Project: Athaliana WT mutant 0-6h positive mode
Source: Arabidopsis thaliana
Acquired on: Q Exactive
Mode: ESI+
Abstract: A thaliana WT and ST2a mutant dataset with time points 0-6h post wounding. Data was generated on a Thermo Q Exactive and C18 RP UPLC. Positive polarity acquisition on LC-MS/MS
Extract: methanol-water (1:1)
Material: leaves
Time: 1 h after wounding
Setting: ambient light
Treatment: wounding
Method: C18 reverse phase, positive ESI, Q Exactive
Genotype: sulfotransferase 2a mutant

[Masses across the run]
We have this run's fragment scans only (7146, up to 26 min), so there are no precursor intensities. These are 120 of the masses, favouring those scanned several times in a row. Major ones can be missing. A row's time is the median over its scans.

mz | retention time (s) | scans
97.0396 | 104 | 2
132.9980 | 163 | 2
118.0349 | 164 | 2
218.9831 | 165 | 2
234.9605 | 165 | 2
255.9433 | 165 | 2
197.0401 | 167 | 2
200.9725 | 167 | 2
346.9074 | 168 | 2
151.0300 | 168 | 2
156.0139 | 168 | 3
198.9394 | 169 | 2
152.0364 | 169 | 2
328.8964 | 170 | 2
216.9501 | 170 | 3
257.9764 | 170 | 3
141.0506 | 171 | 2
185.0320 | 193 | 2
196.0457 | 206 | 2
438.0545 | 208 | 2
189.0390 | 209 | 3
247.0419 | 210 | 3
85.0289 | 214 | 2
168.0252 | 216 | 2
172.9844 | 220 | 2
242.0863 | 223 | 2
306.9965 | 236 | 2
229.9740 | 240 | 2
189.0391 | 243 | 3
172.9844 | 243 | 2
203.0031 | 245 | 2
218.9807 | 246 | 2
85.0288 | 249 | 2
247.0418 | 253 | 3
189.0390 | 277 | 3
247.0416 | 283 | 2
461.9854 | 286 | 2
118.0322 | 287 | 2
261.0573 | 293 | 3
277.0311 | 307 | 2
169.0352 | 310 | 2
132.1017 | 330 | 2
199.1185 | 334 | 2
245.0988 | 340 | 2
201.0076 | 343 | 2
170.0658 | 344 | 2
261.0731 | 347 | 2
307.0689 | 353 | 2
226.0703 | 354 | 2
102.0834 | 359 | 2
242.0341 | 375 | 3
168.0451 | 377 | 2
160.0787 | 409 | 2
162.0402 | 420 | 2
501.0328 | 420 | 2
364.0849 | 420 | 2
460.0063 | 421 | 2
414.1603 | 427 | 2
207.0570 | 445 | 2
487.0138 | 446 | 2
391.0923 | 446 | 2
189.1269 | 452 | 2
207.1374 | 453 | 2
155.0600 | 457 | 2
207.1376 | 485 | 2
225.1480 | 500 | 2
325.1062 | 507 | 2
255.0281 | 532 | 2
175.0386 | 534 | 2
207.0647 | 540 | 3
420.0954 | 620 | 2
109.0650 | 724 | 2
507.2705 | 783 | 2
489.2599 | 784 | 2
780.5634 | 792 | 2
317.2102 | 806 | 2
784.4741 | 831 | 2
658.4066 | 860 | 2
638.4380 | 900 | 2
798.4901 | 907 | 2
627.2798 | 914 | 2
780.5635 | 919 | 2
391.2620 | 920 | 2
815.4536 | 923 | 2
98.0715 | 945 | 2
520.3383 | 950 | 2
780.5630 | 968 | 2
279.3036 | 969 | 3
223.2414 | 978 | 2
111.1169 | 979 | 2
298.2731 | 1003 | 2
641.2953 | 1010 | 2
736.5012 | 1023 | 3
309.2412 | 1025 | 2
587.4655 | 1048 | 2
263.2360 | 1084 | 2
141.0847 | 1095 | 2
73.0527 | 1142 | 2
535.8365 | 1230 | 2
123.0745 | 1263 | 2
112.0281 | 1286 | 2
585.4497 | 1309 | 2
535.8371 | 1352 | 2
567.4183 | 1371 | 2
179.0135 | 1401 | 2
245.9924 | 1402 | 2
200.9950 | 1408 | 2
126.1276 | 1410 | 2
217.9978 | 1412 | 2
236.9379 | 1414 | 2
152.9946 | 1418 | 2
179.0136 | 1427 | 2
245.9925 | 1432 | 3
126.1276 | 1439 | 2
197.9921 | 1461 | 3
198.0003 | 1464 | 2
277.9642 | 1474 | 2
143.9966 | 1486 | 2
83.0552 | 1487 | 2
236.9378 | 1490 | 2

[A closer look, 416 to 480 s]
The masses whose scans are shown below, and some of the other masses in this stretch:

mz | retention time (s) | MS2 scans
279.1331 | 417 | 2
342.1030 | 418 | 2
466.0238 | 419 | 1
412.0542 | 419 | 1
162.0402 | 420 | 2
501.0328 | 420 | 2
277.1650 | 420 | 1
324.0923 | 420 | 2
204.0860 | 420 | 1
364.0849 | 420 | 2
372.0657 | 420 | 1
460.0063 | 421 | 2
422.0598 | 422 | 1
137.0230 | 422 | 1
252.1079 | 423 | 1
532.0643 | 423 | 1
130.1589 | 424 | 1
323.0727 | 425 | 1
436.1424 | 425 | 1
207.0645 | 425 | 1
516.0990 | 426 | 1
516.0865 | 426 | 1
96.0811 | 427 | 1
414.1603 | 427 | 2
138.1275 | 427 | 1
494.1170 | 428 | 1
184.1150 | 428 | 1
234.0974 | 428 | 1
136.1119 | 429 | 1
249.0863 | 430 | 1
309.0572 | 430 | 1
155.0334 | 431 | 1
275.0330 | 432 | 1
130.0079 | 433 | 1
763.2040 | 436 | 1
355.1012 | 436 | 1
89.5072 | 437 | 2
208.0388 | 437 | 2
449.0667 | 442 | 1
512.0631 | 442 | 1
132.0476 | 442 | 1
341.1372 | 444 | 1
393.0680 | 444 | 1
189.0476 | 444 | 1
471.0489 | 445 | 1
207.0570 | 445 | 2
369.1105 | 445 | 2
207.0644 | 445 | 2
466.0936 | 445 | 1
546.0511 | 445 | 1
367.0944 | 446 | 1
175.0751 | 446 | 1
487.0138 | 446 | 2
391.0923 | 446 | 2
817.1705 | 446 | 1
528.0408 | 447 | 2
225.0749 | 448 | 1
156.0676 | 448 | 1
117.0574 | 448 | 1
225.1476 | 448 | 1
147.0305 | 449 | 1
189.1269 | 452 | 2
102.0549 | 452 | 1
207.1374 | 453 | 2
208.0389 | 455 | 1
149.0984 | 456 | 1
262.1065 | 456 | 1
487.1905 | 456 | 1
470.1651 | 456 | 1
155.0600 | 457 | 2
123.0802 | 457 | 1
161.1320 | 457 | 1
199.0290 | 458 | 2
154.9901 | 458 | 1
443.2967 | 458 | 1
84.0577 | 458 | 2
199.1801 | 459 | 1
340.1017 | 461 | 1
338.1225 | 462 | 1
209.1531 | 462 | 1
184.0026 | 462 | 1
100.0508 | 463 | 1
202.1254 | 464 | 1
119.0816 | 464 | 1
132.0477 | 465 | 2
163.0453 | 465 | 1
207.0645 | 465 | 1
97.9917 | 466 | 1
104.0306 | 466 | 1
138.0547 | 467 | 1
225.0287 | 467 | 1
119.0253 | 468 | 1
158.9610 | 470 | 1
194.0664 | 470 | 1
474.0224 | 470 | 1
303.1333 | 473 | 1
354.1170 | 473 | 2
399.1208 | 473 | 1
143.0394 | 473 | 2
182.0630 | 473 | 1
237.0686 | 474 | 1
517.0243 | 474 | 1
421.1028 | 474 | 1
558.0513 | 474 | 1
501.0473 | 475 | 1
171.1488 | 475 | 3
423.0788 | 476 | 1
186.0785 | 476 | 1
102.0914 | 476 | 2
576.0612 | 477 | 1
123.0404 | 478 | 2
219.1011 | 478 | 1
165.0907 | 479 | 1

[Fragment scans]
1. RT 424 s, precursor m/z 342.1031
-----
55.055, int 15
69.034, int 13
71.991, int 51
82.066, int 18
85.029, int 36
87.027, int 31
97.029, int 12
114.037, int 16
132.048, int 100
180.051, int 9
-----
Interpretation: Assigned ions: 132.048 C5H10NOS+, 71.991 C2H2NS+. [M+H]+ of C12H23NO6S2; best candidate, uncertain: 4-(methylthio)butyldesulfoglucosinolate, CSCCCCC(=NO)SC1OC(CO)C(O)C(O)C1O. (p = 0.65). Class: Organooxygen compounds.
Possible structures for C12H23NO6S2 [M+H]+ (probability): 4-(methylthio)butyldesulfoglucosinolate, CSCCCCC(=NO)SC1OC(CO)C(O)C(O)C1O (0.65) | something else (0.35)

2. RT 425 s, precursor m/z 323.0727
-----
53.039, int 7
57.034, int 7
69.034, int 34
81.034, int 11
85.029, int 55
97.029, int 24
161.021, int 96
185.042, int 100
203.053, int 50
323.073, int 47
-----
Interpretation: Assigned ions: 185.042 C6H10NaO5+, 161.021 C7H6NaO3+. [M+Na]+ of C13H16O8; a weak lead is Benzoic acid + 1O, O-Hex, O=C(O)c1ccccc1OC1OC(CO)C(O)C(O)C1O or something close to it. (p = 0.53).
Possible structures for C13H16O8 [M+Na]+ (probability): Benzoic acid + 1O, O-Hex, O=C(O)c1ccccc1OC1OC(CO)C(O)C(O)C1O (0.07) | glucosyl salicylate, O=C(OC1OC(CO)C(O)C(O)C1O)c1ccccc1O (0.06) | something else (0.87)

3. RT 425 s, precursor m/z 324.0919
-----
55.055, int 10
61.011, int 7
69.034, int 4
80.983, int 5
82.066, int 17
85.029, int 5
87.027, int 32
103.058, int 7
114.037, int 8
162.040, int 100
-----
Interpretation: Elutes with scan 1, and together they fit one molecule, C12H23NO6S2, as [M+H]+ there and [M+H-H2O]+ here. The ion is then C12H22NO5S2+.
Possible structures for C12H23NO6S2 [M+H-H2O]+ (probability): 4-(methylthio)butyldesulfoglucosinolate, CSCCCCC(=NO)SC1OC(CO)C(O)C(O)C1O (0.06) | C[S+]([O-])CCCCC(=N)SC1OC(CO)C(O)C(O)C1O (0.04) | something else (0.90)

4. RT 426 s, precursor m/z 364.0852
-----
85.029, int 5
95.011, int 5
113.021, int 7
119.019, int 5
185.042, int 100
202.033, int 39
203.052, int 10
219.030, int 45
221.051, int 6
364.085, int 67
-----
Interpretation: Comes out with scan 1, and together they fit one molecule, C12H23NO6S2, as [M+H]+ there and [M+Na]+ here. Fragments: 219.030 C6H12NaO5S+, 203.052 C6H12NaO6+, 113.021 C3H6NaO3+, 95.011 C3H4NaO2+. [M+Na]+ of C12H23NO6S2; a weak lead is 4-(methylthio)butyldesulfoglucosinolate, CSCCCCC(=NO)SC1OC(CO)C(O)C(O)C1O or something close to it. (p = 0.51).
Possible structures for C12H23NO6S2 [M+Na]+ (probability): 4-(methylthio)butyldesulfoglucosinolate, CSCCCCC(=NO)SC1OC(CO)C(O)C(O)C1O (0.32) | something else (0.68)

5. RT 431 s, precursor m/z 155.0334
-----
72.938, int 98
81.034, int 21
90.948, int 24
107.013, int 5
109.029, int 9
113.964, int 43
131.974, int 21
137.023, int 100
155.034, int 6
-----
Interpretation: Fragments: 137.023 C7H5O3+, 109.029 C6H5O2+, 81.034 C5H5O+. [M+H]+ of C7H6O4; a weak lead is 2,5-dihydroxybenzoic acid, O=C(O)c1cc(O)ccc1O or something close to it. Much of the strong signal is not assigned to this ion.

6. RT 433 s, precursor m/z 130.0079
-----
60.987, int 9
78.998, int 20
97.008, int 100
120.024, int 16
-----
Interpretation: Reads as aluminium adduct ion (AlC3H5NO3+). (p = 0.52)

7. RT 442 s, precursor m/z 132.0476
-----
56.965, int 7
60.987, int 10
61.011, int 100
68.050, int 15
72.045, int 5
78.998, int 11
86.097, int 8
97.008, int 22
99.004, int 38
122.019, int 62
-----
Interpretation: Fragments: 72.045 C3H6NO+, 68.050 C4H6N+, 61.011 C2H5S+. Best ion formula, uncertain: C5H10NOS+.

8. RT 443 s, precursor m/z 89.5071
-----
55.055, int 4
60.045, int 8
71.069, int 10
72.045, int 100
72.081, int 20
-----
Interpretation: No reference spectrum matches. No confident formula.

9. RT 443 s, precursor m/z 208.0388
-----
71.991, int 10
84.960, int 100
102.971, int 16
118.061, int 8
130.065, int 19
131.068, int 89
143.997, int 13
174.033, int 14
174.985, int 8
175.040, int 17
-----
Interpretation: Likely inorganic or metal-containing ion. A better scan would help confirm this. (p = 0.78)

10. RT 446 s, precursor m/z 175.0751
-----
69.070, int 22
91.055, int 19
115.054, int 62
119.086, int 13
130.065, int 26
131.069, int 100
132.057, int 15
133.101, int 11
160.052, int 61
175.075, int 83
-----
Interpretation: Assigned ions: 115.054 C9H7+, 91.055 C7H7+. Ion formula C11H11O2+; adduct and structure open. (p = 1.00)

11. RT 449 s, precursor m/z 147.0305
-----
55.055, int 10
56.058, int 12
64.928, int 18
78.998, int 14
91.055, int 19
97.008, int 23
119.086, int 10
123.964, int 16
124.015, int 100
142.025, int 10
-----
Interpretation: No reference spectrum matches. No confident formula.

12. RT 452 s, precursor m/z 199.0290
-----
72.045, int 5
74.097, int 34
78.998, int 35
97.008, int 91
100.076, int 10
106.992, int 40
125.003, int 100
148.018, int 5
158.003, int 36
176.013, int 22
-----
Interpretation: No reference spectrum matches. No confident formula. Small ions: 72.045 C3H6NO+.

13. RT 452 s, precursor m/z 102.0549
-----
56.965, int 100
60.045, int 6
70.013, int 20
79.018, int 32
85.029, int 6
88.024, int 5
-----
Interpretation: Fragments: 85.029 C4H5O2+, 60.045 C2H6NO+. Best ion formula, uncertain: C4H8NO2+. Much of the strong signal is not assigned to this ion.

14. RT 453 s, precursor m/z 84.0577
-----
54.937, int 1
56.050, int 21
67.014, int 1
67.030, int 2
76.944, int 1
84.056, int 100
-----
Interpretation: Ion C3H6N3+, likely [M+H]+ of C3H5N3; structure open.

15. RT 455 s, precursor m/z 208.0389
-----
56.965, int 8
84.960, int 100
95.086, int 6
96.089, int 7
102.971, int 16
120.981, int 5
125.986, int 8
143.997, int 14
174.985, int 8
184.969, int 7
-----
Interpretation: Reads as calcium adduct ion (CaC7H10N3O2+). (p = 0.60)

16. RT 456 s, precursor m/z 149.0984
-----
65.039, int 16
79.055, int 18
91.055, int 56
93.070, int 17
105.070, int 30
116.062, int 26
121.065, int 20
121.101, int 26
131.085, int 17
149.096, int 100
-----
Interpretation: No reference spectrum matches. No confident formula. Small ions: 105.070 C8H9+, 93.070 C7H9+, 91.055 C7H7+, 79.055 C6H7+, 65.039 C5H5+.

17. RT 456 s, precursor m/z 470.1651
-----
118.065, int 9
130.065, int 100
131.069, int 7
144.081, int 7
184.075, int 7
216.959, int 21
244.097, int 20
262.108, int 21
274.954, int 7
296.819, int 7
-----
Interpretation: Fragment formulas: 262.108 C14H16NO4+, 244.097 C14H14NO3+, 130.065 C9H8N+. Best ion formula, uncertain: C21H28NO11+. (p = 0.83).
Possible structures for C21H27NO11 [M+H]+ (probability): O=C1OC(C(CO)OC2OC(CO)C(O)C(O)C2O)C(O)C1(O)Cc1c[nH]c2ccccc12 (0.16) | O=C(Cc1c[nH]c2ccccc12)OC1C(O)C(O)C(OC2OCC(O)C(O)C2O)C(O)C1O (0.05) | something else (0.79)

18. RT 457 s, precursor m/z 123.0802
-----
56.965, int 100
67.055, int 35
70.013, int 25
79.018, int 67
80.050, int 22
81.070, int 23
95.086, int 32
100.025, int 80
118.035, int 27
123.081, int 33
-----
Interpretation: Peaks explained: 79.018 C5H3O+, 67.055 C5H7+. Ion C8H11O+, likely [M+H]+ of C8H10O; structure open. Much of the strong signal is not assigned to this ion.

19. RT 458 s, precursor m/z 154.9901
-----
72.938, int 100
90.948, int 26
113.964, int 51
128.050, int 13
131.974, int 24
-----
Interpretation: Likely inorganic or metal-containing ion. (p = 0.80)

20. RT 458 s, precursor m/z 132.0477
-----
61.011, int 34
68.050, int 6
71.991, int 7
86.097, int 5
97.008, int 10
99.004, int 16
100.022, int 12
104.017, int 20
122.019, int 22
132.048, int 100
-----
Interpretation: Best ion formula, uncertain: C5H10NOS+. (p = 0.54).
Possible structures for C5H9NOS [M+H]+ (probability): 3-cyanopropyl-methyl-oxidosulfanium, C[S+]([O-])CCCC#N (0.41) | something else (0.59)

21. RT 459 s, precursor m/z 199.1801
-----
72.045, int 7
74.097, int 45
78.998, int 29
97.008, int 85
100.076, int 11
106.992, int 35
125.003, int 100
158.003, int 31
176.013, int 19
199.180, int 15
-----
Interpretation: Assigned product ions: 100.076 C5H10NO+, 74.097 C4H12N+. Ion C11H23N2O+, likely [M+H]+ of C11H22N2O; structure open. Much of the strong signal is not assigned to this ion.

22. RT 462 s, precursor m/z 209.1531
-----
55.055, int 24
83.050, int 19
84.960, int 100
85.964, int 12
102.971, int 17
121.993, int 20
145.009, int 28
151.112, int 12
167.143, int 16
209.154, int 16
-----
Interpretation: Ion formula C13H21O2+; adduct and structure open. A better scan would help confirm this. Much of the strong signal is not assigned to this ion.

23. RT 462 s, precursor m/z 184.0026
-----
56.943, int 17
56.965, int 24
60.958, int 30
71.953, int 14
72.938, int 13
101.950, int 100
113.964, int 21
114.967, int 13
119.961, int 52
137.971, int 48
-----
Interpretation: Likely inorganic or metal-containing ion. (p = 0.80)

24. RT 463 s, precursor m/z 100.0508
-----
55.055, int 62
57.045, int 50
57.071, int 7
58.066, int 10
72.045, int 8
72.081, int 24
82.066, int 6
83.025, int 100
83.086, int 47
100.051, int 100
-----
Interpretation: Fragments: 83.025 C3H3N2O+, 57.045 C2H5N2+. Best ion formula, uncertain: C3H6N3O+. (p = 0.80)

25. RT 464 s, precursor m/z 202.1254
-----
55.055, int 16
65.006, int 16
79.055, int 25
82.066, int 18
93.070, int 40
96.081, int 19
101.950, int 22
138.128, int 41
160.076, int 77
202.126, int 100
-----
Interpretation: Fragment formulas: 138.128 C9H16N+, 96.081 C6H10N+, 93.070 C7H9+, 79.055 C6H7+. [M+H]+ of C10H19NOS; best candidate, uncertain: 9-methanesulfinylnonanenitrile, C[S+]([O-])CCCCCCCCC#N. (p = 0.63).
Possible structures for C10H19NOS [M+H]+ (probability): 9-methanesulfinylnonanenitrile, C[S+]([O-])CCCCCCCCC#N (0.63) | something else (0.37)

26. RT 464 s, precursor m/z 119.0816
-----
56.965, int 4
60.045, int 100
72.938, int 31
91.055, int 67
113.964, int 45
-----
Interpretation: Best ion formula, uncertain: C4H11N2O2+. Much of the strong signal is not assigned to this ion.

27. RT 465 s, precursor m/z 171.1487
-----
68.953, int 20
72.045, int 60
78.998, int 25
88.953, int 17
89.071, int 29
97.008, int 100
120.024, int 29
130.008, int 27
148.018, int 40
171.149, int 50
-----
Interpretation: Fragment formulas: 89.071 C3H9N2O+, 72.045 C3H6NO+. Ion formula C9H19N2O+; adduct and structure open. Much of the strong signal is not assigned to this ion.

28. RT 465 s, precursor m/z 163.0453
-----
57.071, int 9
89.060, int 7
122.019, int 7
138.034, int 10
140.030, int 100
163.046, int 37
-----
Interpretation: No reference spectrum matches. No confident formula.

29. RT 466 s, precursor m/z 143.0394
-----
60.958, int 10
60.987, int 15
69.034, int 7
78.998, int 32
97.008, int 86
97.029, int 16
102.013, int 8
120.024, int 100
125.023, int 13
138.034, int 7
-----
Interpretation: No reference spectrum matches. No confident formula. Small ions: 69.034 C4H5O+.

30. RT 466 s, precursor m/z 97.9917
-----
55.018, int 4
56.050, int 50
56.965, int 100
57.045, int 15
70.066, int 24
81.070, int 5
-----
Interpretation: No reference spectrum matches. No confident formula.

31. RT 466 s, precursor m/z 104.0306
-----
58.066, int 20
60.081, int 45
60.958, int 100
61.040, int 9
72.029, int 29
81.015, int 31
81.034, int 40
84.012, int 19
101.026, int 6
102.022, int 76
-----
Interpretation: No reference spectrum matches. No confident formula.

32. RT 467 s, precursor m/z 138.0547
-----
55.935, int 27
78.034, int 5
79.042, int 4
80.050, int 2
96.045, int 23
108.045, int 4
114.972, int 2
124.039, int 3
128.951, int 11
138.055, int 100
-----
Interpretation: Assigned product ions: 108.045 C6H6NO+, 96.045 C5H6NO+, 78.034 C5H4N+. Ion formula C7H8NO2+; adduct and structure open. (p = 1.00)

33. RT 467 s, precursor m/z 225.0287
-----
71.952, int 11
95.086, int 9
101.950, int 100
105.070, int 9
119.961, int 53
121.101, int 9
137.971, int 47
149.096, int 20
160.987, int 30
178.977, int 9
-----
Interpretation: Likely inorganic or metal-containing ion. A better scan would help confirm this. (p = 0.78)

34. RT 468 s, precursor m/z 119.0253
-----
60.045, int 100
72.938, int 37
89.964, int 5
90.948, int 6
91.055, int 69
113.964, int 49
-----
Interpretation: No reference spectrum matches. No confident formula.

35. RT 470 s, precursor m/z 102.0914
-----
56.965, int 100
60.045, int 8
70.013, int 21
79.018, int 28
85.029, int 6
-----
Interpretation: Best ion formula, uncertain: C5H12NO+. The call may need more than this one scan. Much of the strong signal is not assigned to this ion.

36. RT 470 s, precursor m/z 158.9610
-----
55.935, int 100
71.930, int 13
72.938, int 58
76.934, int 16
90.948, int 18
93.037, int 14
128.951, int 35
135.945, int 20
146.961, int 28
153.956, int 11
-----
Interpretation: Likely inorganic or metal-containing ion. (p = 0.80)

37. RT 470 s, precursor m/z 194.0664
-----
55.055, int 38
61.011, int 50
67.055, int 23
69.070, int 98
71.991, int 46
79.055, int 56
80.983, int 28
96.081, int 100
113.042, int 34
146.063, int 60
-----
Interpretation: Assigned product ions: 146.063 C6H12NOS+, 96.081 C6H10N+, 79.055 C6H7+, 71.991 C2H2NS+, 69.070 C5H9+, 61.011 C2H5S+. Best ion formula, uncertain: C7H16NOS2+. (p = 0.57).
Possible structures for C7H15NOS2 [M+H]+ (probability): N-hydroxy-6-methylsulfanylhexanethioamide, CSCCCCCC(=S)NO (0.06) | CSCCCCCC(=N)SO (in silico) (0.06) | something else (0.88)

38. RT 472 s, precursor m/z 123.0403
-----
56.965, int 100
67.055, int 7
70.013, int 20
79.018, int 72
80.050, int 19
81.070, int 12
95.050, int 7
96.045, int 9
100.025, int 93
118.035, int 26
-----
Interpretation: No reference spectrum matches. No confident formula. Small ions: 67.055 C5H7+.

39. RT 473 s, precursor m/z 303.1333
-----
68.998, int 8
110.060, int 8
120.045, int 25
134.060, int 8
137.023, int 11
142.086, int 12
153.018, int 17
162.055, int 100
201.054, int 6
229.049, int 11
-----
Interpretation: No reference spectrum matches. Tentative formulas, best first: C16H19N2O4+, score 0.84. The first would be C16H18N2O4 as [M+H]+. If C16H19N2O4+: assigned product ions: 229.049 C13H9O4+, 162.055 C9H8NO2+, 153.018 C7H5O4+, 142.086 C7H12NO2+, 137.023 C7H5O3+, 120.045 C7H6NO+.

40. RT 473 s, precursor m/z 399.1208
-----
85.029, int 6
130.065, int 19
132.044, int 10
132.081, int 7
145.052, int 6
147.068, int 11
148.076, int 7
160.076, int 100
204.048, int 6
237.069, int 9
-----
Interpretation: Peaks explained: 160.076 C10H10NO+, 130.065 C9H8N+. [M+H]+ of C17H22N2O7S; a weak lead is COc1cccc2[nH]cc(CC(=NO)SC3OC(CO)C(O)C(O)C3O)c12 or something close to it. (p = 0.52).
Possible structures for C17H22N2O7S [M+H]+ (probability): COc1cccc2[nH]cc(CC(=NO)SC3OC(CO)C(O)C(O)C3O)c12 (0.26) | COc1cccc2[nH]cc(CC(S)=NOC3OC(CO)C(O)C(O)C3O)c12 (in silico) (0.04) | something else (0.70)

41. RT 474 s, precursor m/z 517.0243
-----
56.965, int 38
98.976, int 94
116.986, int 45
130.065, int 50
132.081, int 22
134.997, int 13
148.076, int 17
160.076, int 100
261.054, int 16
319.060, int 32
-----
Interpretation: Reads as calcium adduct ion (CaC17H16N3O12Na+). (p = 0.52)

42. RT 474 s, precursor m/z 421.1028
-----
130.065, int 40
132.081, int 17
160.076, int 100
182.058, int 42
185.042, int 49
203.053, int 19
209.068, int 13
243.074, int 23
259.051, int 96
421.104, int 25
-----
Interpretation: Elutes with scan 40, and together they fit one molecule, C17H22N2O7S, as [M+H]+ there and [M+Na]+ here. Fragments: 259.051 C11H12N2NaO2S+, 182.058 C10H9NNaO+, 160.076 C10H10NO+, 130.065 C9H8N+. [M+Na]+ of C17H22N2O7S; a weak lead is COc1cccc2[nH]cc(CC(=NO)SC3OC(CO)C(O)C(O)C3O)c12 or something close to it. (p = 0.51).
Possible structures for C17H22N2O7S [M+Na]+ (probability): COc1cccc2[nH]cc(CC(=NO)SC3OC(CO)C(O)C(O)C3O)c12 (0.22) | COn1cc(CC(=NO)SC2OC(CO)C(O)C(O)C2O)c2ccccc21 (in silico) (0.04) | something else (0.74)

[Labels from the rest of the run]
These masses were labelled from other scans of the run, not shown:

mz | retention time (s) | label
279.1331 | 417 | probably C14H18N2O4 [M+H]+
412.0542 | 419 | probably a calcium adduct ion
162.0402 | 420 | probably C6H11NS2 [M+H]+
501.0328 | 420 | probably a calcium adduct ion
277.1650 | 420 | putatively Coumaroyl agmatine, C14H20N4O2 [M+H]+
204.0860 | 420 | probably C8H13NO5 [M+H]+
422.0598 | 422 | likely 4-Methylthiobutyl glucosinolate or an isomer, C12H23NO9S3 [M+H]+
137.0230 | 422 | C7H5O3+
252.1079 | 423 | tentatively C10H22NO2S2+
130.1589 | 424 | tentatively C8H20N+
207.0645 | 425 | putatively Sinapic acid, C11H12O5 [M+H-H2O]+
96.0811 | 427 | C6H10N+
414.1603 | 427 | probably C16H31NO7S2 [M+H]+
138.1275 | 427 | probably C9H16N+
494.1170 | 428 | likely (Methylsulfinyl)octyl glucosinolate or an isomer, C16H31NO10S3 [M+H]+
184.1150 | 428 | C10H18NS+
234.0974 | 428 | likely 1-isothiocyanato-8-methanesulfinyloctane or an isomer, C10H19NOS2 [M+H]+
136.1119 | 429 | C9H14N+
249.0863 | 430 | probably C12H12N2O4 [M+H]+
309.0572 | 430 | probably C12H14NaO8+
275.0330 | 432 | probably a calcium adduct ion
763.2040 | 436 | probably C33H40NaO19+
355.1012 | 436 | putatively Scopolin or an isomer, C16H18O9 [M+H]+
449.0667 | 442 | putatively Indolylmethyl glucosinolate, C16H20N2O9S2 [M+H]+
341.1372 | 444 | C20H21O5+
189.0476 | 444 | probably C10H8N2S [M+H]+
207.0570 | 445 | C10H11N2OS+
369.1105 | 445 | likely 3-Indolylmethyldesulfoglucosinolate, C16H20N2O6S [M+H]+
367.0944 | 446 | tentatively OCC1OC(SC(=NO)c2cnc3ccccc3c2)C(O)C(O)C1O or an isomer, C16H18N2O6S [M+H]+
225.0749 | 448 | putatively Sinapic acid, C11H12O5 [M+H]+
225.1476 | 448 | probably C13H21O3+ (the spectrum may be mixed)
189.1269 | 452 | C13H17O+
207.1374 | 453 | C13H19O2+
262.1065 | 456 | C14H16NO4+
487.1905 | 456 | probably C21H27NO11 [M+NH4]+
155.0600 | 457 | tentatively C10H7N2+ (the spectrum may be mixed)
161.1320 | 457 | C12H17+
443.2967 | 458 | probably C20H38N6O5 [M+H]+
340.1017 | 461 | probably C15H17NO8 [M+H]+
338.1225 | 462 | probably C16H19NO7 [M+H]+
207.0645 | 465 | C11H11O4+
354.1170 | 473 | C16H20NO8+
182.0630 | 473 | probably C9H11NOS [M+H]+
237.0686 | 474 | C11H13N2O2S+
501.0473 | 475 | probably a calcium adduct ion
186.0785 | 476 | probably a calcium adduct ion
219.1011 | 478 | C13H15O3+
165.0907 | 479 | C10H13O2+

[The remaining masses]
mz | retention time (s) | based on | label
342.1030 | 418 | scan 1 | tentatively 4-(methylthio)butyldesulfoglucosinolate, C12H23NO6S2 [M+H]+
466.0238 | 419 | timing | probably [M+2Na-H]+ of the molecule that gives 422.0598 (likely 4-Methylthiobutyl glucosinolate or an isomer)
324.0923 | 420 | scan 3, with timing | probably [M+H-H2O]+ of the molecule that gives 342.1030 (tentatively 4-(methylthio)butyldesulfoglucosinolate)
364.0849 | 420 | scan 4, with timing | probably [M+Na]+ of the molecule that gives 342.1030 (tentatively 4-(methylthio)butyldesulfoglucosinolate)
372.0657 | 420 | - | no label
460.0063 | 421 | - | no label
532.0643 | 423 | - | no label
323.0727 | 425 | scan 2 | tentatively Benzoic acid + 1O, O-Hex or an isomer, C13H16O8 [M+Na]+
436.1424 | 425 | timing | probably [M+Na]+ of the molecule that gives 414.1603 (C16H31NO7S2)
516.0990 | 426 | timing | probably [M+Na]+ of the molecule that gives 494.1170 (likely (Methylsulfinyl)octyl glucosinolate or an isomer)
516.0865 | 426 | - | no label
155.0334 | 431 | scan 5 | tentatively 2,5-dihydroxybenzoic acid or an isomer, C7H6O4 [M+H]+ (the spectrum may be mixed)
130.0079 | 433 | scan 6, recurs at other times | probably an aluminium adduct ion (perhaps background, or a peak's tail)
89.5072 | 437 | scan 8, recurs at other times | no label (perhaps background, or a peak's tail)
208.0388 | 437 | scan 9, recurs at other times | probably an inorganic or metal-containing ion (perhaps background, or a peak's tail)
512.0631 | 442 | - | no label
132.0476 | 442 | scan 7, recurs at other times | tentatively C5H10NOS+ (perhaps background, or a peak's tail)
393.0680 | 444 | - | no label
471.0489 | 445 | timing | probably [M+Na]+ of the molecule that gives 449.0667 (putatively Indolylmethyl glucosinolate)
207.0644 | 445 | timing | probably [M+H-H2O]+ of the molecule that gives 225.0749 (putatively Sinapic acid)
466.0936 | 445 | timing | probably [M+NH4]+ of the molecule that gives 449.0667 (putatively Indolylmethyl glucosinolate)
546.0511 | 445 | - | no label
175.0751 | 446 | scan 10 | C11H11O2+
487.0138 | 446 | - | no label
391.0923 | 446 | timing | probably [M+Na]+ of the molecule that gives 369.1105 (likely 3-Indolylmethyldesulfoglucosinolate)
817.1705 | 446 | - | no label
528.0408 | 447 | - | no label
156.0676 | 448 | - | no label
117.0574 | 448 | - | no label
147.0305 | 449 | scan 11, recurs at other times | no label (perhaps background, or a peak's tail)
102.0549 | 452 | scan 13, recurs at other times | tentatively C4H8NO2+ (the spectrum may be mixed) (perhaps background, or a peak's tail)
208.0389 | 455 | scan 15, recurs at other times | probably a calcium adduct ion (perhaps background, or a peak's tail)
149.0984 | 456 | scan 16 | no label
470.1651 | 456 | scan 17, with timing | probably [M+H]+ of the molecule that gives 487.1905 (C21H27NO11)
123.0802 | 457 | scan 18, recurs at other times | probably C8H10O [M+H]+ (the spectrum may be mixed) (perhaps background, or a peak's tail)
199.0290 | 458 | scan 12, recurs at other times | no label (perhaps background, or a peak's tail)
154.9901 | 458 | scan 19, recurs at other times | probably an inorganic or metal-containing ion (perhaps background, or a peak's tail)
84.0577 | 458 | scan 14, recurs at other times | probably C3H5N3 [M+H]+ (perhaps background, or a peak's tail)
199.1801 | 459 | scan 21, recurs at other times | probably C11H22N2O [M+H]+ (the spectrum may be mixed) (perhaps background, or a peak's tail)
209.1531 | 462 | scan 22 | probably C13H21O2+ (the spectrum may be mixed)
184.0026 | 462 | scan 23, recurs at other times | probably an inorganic or metal-containing ion (perhaps background, or a peak's tail)
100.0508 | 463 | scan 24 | tentatively C3H6N3O+
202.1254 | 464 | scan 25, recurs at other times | tentatively 9-methanesulfinylnonanenitrile, C10H19NOS [M+H]+ (perhaps background, or a peak's tail)
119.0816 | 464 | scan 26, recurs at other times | tentatively C4H11N2O2+ (the spectrum may be mixed) (perhaps background, or a peak's tail)
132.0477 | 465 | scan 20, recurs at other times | tentatively C5H10NOS+ (perhaps background, or a peak's tail)
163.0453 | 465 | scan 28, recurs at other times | no label (perhaps background, or a peak's tail)
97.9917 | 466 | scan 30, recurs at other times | no label (perhaps background, or a peak's tail)
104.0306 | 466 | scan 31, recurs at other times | no label (perhaps background, or a peak's tail)
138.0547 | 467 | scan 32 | C7H8NO2+
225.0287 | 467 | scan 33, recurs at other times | probably an inorganic or metal-containing ion (perhaps background, or a peak's tail)
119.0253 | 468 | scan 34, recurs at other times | no label (perhaps background, or a peak's tail)
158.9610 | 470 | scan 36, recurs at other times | probably an inorganic or metal-containing ion (perhaps background, or a peak's tail)
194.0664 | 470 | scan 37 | tentatively C7H16NOS2+
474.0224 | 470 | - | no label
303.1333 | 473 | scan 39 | no label
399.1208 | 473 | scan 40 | tentatively COc1cccc2[nH]cc(CC(=NO)SC3OC(CO)C(O)C(O)C3O)c12 or an isomer, C17H22N2O7S [M+H]+
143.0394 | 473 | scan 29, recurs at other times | no label (perhaps background, or a peak's tail)
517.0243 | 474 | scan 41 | probably a calcium adduct ion
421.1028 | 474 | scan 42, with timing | probably [M+Na]+ of the molecule that gives 399.1208 (C17H22N2O7S)
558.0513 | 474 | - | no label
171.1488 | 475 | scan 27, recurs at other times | probably C9H19N2O+ (the spectrum may be mixed) (perhaps background, or a peak's tail)
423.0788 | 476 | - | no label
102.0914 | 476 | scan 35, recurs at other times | tentatively C5H12NO+ (the spectrum may be mixed) (perhaps background, or a peak's tail)
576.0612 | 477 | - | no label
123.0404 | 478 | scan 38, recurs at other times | no label (perhaps background, or a peak's tail)

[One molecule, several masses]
- At 418 s, 3 masses probably come from one molecule, tentatively 4-(methylthio)butyldesulfoglucosinolate (C12H23NO6S2): 342.1030 [M+H]+, 364.0849 [M+Na]+ and 324.0923 [M+H-H2O]+.
- At 422 s, 2 masses probably come from one molecule, likely 4-Methylthiobutyl glucosinolate or an isomer (C12H23NO9S3): 422.0598 [M+H]+ and 466.0238 [M+2Na-H]+.
- At 427 s, 2 masses probably come from one molecule, C16H31NO7S2: 414.1603 [M+H]+ and 436.1424 [M+Na]+.
- At 428 s, 2 masses probably come from one molecule, likely (Methylsulfinyl)octyl glucosinolate or an isomer (C16H31NO10S3): 494.1170 [M+H]+ and 516.0990 [M+Na]+.
- At 442 s, 3 masses probably come from one molecule, putatively Indolylmethyl glucosinolate (C16H20N2O9S2): 449.0667 [M+H]+, 471.0489 [M+Na]+ and 466.0936 [M+NH4]+.
- At 445 s, 2 masses probably come from one molecule, likely 3-Indolylmethyldesulfoglucosinolate (C16H20N2O6S): 369.1105 [M+H]+ and 391.0923 [M+Na]+.
- At 448 s, 2 masses probably come from one molecule, putatively Sinapic acid (C11H12O5): 225.0749 [M+H]+ and 207.0644 [M+H-H2O]+.
- At 456 s, 2 masses probably come from one molecule, C21H27NO11: 487.1905 [M+NH4]+ and 470.1651 [M+H]+.
- At 473 s, 2 masses probably come from one molecule, tentatively COc1cccc2[nH]cc(CC(=NO)SC3OC(CO)C(O)C(O)C3O)c12 or an isomer (C17H22N2O7S): 399.1208 [M+H]+ and 421.1028 [M+Na]+.